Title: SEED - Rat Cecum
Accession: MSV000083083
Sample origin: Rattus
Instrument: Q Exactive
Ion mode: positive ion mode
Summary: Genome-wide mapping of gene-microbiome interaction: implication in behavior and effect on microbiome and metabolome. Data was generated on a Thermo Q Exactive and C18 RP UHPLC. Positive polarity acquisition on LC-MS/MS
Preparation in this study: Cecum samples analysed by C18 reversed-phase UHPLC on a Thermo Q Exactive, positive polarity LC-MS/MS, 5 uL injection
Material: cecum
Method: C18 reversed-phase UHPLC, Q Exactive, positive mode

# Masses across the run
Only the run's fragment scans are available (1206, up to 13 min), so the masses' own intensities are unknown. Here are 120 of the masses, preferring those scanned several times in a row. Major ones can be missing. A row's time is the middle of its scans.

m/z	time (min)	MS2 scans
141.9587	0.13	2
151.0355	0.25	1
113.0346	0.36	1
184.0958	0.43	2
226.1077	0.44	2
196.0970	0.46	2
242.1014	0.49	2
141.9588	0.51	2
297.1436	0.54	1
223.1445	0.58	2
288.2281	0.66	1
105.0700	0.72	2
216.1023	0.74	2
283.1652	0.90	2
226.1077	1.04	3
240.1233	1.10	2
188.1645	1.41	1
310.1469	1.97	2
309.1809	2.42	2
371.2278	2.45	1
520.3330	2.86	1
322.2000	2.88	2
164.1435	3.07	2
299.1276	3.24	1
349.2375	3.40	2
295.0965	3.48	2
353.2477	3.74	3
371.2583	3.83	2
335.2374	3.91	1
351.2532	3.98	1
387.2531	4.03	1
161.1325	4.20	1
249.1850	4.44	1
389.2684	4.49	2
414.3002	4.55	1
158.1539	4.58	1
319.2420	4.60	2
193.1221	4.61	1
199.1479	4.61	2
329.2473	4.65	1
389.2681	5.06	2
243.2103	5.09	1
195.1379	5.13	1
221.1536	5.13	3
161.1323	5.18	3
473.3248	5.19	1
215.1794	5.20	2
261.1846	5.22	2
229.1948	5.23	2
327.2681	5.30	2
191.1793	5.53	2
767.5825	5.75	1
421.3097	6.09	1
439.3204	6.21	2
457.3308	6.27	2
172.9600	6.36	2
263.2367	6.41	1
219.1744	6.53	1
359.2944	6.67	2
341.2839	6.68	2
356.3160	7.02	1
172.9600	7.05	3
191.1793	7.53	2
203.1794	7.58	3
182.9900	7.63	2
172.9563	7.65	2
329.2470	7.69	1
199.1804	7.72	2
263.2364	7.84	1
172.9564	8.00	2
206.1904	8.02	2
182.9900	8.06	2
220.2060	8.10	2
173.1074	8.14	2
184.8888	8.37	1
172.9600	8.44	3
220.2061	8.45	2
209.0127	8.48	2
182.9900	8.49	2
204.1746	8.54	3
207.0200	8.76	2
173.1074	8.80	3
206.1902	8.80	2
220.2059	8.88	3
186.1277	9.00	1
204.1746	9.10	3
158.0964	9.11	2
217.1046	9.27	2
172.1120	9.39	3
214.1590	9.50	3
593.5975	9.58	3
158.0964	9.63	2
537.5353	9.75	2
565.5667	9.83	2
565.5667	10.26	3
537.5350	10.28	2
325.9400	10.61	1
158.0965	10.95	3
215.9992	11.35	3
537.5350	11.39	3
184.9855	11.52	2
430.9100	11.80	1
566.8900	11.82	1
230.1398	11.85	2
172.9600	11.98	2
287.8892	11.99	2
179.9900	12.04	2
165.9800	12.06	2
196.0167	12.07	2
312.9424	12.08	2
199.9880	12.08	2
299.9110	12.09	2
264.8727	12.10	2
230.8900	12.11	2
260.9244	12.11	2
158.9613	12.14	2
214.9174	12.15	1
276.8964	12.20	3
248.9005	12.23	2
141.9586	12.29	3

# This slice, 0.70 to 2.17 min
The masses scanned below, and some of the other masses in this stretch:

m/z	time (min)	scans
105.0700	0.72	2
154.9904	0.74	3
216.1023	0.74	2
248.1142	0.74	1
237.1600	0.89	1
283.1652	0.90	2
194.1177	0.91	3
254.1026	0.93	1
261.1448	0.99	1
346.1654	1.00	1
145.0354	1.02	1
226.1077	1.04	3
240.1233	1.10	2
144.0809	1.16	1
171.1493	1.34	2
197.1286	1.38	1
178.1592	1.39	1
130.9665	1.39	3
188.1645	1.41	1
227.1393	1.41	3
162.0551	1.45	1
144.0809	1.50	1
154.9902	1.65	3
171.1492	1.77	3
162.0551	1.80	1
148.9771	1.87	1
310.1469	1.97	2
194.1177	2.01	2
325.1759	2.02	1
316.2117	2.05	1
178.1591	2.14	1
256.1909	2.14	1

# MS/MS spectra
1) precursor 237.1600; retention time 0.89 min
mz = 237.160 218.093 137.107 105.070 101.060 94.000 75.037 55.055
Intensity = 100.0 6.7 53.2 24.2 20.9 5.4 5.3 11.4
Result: Likely formula C13H20N2O2 ([M+H]+, ion C13H21N2O2+). A better scan would help confirm this. Confidence 0.84.
Peak assignments: 55.055 = C4H7+ | 101.060 = C5H9O2+ | 105.070 = C8H9+ | 137.107 = C8H13N2+ | 237.160 = precursor

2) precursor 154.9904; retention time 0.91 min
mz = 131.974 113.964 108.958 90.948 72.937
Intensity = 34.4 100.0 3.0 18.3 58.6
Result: Likely inorganic or metal-containing ion. Confidence 0.80.

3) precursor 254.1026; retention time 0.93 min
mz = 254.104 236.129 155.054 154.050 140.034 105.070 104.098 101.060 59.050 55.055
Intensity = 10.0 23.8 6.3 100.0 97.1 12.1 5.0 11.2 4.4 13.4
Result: Likely formula C12H15NO5 ([M+H]+, ion C12H16NO5+). Confidence 0.81.
Peak assignments: 55.055 = C4H7+ | 101.060 = C5H9O2+ | 105.070 = C8H9+ | 140.034 = C6H6NO3+ | 154.050 = C7H8NO3+ | 254.104 = precursor

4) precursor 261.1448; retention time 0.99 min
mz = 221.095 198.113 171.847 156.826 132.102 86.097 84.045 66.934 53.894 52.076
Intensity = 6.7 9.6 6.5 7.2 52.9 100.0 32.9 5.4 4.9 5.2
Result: Tentatively gamma-Glutamylleucine, CC(C)CC(NC(=O)CCC(N)C(=O)O)C(=O)O or a related isomer (C11H20N2O5, [M+H]+). Confidence 0.56. Likely class: Carboxylic acids and derivatives.
Peak assignments: 84.045 = C4H6NO+ | 86.097 = C5H12N+ | 132.102 = C6H14NO2+ | 198.113 = C10H16NO3+ (loss of CH5NO2)

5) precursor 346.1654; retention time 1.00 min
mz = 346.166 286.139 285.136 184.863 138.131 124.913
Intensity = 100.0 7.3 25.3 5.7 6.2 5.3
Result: Ion formula probably C19H24NO5+. A better scan would help confirm this. Confidence 0.68.
Ranked candidates for C19H23NO5 [M+H]+: Tretoquinol, COc1cc(CC2NCCc3cc(O)c(O)cc32)cc(OC)c1OC 0.12 | none of these 0.88
Peak assignments: 285.136 = C17H19NO3+• | 346.166 = precursor

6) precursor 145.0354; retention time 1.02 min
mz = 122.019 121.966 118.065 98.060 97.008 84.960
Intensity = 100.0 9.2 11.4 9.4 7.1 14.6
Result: No annotation.

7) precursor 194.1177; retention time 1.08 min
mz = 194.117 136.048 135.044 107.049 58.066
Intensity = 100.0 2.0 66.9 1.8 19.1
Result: Tentatively (4-carboxyphenyl)methyl-trimethylazanium, C[N+](C)(C)Cc1ccc(C(=O)O)cc1 (C11H16NO2, [M]+). Confidence 0.58.
Ranked candidates for C11H16NO2 [M]+: (4-carboxyphenyl)methyl-trimethylazanium, C[N+](C)(C)Cc1ccc(C(=O)O)cc1 0.58 | (3-carboxyphenyl)methyl-trimethylazanium, C[N+](C)(C)Cc1cccc(C(=O)O)c1 0.06 | none of these 0.36
Peak assignments: 58.066 = C3H8N+ | 135.044 = C8H7O2+ (loss of C3H9N) | 194.117 = precursor

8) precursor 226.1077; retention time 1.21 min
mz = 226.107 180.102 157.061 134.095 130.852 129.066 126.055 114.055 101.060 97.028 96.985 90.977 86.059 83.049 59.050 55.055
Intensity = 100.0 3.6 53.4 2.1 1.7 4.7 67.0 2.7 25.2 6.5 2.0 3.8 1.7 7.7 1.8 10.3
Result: Ion formula probably C11H16NO4+. Confidence 0.63.
Ranked candidates for C11H15NO4 [M+H]+: 5-(3-hydroxy-2-methyl-4-oxo-1-pyridinyl)pentanoic acid, Cc1c(O)c(=O)ccn1CCCCC(=O)O 0.35 | none of these 0.65
Peak assignments: 55.055 = C4H7+ | 83.049 = C5H7O+ | 97.028 = C5H5O2+ | 101.060 = C5H9O2+ | 114.055 = C5H8NO2+ | 126.055 = C6H8NO2+ | 180.102 = C10H14NO2+ (loss of CH2O2) | 226.107 = precursor

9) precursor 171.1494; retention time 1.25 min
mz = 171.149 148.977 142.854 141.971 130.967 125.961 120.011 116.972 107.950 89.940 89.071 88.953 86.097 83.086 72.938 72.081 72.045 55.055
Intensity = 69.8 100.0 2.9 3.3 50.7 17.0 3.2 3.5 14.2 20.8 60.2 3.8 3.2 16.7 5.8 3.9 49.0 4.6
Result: Ion formula probably C9H19N2O+. Much of the strong signal is not assigned to this ion.

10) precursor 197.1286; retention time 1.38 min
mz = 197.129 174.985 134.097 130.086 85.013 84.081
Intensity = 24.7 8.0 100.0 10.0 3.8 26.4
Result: [M+H]+ of C10H16N2O2, probably alpha-Amino-1H-pyrrole-1-hexanoic acid, NC(CCCCn1cccc1)C(=O)O. Confidence 0.72. Likely class: Carboxylic acids and derivatives.
Ranked candidates for C10H16N2O2 [M+H]+: alpha-Amino-1H-pyrrole-1-hexanoic acid, NC(CCCCn1cccc1)C(=O)O 0.72 | none of these 0.28
Peak assignments: 84.081 = C5H10N+ | 130.086 = C6H12NO2+ (*CCCCC(N)C(=O)O) | 134.097 = C9H12N+ (loss of CH5NO2) | 197.129 = precursor

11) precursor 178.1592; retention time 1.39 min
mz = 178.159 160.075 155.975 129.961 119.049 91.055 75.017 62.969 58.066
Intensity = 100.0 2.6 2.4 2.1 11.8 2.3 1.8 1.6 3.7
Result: Ion formula probably C12H20N+. A better scan would help confirm this.

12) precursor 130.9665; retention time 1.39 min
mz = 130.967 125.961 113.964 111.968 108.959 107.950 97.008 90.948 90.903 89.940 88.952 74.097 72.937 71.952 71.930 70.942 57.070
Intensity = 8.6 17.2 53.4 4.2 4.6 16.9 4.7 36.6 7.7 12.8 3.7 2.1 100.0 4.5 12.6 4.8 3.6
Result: Likely inorganic or metal-containing ion. Confidence 0.80.

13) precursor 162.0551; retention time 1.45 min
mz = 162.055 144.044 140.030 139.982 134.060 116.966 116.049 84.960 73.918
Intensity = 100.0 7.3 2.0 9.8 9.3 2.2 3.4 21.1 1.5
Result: Ion formula probably C9H8NO2+.

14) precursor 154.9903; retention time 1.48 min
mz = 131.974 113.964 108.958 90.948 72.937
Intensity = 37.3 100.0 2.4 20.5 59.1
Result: Likely inorganic or metal-containing ion. Confidence 0.80.

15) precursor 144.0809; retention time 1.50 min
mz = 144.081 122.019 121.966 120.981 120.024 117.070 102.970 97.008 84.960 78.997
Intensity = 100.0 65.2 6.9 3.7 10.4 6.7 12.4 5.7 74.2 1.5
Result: Likely inorganic or metal-containing ion. A better scan would help confirm this. Confidence 0.78.

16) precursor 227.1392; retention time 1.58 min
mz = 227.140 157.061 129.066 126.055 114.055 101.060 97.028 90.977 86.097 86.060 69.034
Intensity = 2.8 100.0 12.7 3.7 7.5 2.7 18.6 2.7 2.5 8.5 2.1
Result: Tentatively pentobarbital, CCCC(C)C1(CC)C(=O)NC(=O)NC1=O (C11H18N2O3, [M+H]+). Confidence 0.62.
Ranked candidates for C11H18N2O3 [M+H]+: pentobarbital, CCCC(C)C1(CC)C(=O)NC(=O)NC1=O 0.62 | Amobarbital, CCC1(CCC(C)C)C(=O)N=C(O)NC1=O 0.14 | 5-ethyl-5-pentan-3-yl-1,3-diazinane-2,4,6-trione, CCC(CC)C1(CC)C(=O)NC(=O)NC1=O 0.08 | none of these 0.16
Peak assignments: 86.060 = C4H8NO+ | 97.028 = C5H5O2+ | 114.055 = C5H8NO2+ | 129.066 = C5H9N2O2+ (loss of C6H10O) | 157.061 = C6H9N2O3+ (loss of C5H10) | 227.140 = precursor

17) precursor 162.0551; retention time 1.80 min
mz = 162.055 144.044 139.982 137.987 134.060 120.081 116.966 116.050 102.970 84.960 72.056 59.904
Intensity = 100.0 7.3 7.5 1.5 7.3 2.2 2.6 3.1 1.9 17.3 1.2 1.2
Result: Ion formula probably C9H8NO2+.

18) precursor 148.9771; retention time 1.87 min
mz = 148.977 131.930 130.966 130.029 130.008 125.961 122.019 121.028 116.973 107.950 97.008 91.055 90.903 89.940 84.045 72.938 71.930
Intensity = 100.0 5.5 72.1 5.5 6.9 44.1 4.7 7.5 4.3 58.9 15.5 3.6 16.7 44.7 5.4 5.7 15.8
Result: Likely inorganic or metal-containing ion. Confidence 0.80.

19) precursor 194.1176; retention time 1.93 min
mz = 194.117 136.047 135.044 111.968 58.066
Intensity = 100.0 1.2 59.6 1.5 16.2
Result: Tentatively (4-carboxyphenyl)methyl-trimethylazanium, C[N+](C)(C)Cc1ccc(C(=O)O)cc1 (C11H16NO2, [M]+). Confidence 0.58.
Ranked candidates for C11H16NO2 [M]+: (4-carboxyphenyl)methyl-trimethylazanium, C[N+](C)(C)Cc1ccc(C(=O)O)cc1 0.58 | (3-carboxyphenyl)methyl-trimethylazanium, C[N+](C)(C)Cc1cccc(C(=O)O)c1 0.06 | none of these 0.36
Peak assignments: 58.066 = C3H8N+ | 135.044 = C8H7O2+ (loss of C3H9N) | 194.117 = precursor

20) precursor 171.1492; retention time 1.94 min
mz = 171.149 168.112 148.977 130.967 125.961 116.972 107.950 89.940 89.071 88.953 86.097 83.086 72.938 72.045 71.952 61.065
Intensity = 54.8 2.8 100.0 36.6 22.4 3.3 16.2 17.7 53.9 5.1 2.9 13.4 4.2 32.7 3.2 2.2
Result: Ion formula probably C9H19N2O+. Much of the strong signal is not assigned to this ion.

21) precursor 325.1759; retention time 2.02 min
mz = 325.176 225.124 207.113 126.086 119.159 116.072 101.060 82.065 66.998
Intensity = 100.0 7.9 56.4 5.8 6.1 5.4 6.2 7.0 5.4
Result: Ion formula probably C16H25N2O5+. A better scan would help confirm this. Confidence 0.73.
Peak assignments: 82.065 = C5H8N+ | 101.060 = C5H9O2+ | 207.113 = C11H15N2O2+ | 225.124 = C11H17N2O3+ | 325.176 = precursor

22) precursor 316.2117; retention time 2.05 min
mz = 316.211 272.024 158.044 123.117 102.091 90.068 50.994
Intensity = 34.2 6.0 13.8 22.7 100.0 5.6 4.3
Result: Ion formula probably C16H30NO5+. Confidence 0.50.
Ranked candidates for C16H29NO5 [M+H]+: COC(=O)CCC(=O)OCCN1C(C)(C)CC(O)CC1(C)C 0.11 | none of these 0.89
Peak assignments: 102.091 = C5H12NO+ | 123.117 = C9H15+ | 158.044 = C6H8NO4+ | 316.211 = precursor

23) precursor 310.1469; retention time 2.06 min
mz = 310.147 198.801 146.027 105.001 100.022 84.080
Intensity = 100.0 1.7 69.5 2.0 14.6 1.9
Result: Ion formula probably C16H24NO3S+. A better scan would help confirm this. Confidence 0.79.
Ranked candidates for C16H23NO3S [M+H]+: CCC(C)(C)c1ccc(OCC2NC(C(=O)O)CS2)cc1 0.24 | Cc1ccc(C(C)(C)C)c(OCC2NC(C(=O)O)CS2)c1 0.07 | none of these 0.69
Peak assignments: 100.022 = C4H6NS+ | 146.027 = C5H8NO2S+ | 310.147 = precursor

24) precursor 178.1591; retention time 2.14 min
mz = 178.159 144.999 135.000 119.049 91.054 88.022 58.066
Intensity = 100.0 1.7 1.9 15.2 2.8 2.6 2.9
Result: Ion formula probably C12H20N+.

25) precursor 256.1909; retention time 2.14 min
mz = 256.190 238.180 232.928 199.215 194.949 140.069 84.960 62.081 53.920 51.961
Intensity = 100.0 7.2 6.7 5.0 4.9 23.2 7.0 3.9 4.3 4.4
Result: The ion is C14H26NO3+. A better scan would help confirm this.

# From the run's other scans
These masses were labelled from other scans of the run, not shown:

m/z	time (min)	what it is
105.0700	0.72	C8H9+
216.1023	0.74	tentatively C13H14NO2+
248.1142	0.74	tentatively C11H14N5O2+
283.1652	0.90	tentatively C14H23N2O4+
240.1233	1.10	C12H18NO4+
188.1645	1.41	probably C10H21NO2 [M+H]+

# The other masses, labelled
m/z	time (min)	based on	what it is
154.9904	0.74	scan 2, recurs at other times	probably an inorganic or metal-containing ion (perhaps background, or a peak's tail)
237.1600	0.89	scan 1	probably C13H20N2O2 [M+H]+
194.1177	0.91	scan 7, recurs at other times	tentatively (4-carboxyphenyl)methyl-trimethylazanium, C11H16NO2 [M]+, usually a lab contaminant (perhaps background, or a peak's tail)
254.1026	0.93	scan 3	probably C12H15NO5 [M+H]+
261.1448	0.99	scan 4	tentatively gamma-Glutamylleucine or an isomer, C11H20N2O5 [M+H]+
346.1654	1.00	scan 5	tentatively C19H24NO5+
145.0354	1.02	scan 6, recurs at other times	unassigned (perhaps background, or a peak's tail)
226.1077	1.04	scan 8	tentatively C11H16NO4+
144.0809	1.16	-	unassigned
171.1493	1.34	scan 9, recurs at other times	tentatively C9H19N2O+ (the spectrum may be mixed) (perhaps background, or a peak's tail)
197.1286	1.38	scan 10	likely alpha-Amino-1H-pyrrole-1-hexanoic acid, C10H16N2O2 [M+H]+
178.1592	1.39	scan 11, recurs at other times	tentatively C12H20N+ (perhaps background, or a peak's tail)
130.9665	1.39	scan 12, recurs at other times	probably an inorganic or metal-containing ion (perhaps background, or a peak's tail)
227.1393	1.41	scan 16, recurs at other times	tentatively pentobarbital, C11H18N2O3 [M+H]+ (perhaps background, or a peak's tail)
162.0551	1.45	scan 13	tentatively C9H8NO2+
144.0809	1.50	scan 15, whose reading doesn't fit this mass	unassigned
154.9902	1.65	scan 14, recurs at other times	probably an inorganic or metal-containing ion (perhaps background, or a peak's tail)
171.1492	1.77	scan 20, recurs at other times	tentatively C9H19N2O+ (the spectrum may be mixed) (perhaps background, or a peak's tail)
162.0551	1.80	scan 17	tentatively C9H8NO2+
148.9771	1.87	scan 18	probably an inorganic or metal-containing ion
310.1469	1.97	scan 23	tentatively C16H24NO3S+
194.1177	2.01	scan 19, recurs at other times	tentatively (4-carboxyphenyl)methyl-trimethylazanium, C11H16NO2 [M]+, usually a lab contaminant (perhaps background, or a peak's tail)
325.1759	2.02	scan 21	tentatively C16H25N2O5+
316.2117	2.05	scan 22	tentatively C16H30NO5+
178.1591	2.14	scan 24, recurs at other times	tentatively C12H20N+ (perhaps background, or a peak's tail)
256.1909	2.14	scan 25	probably C14H26NO3+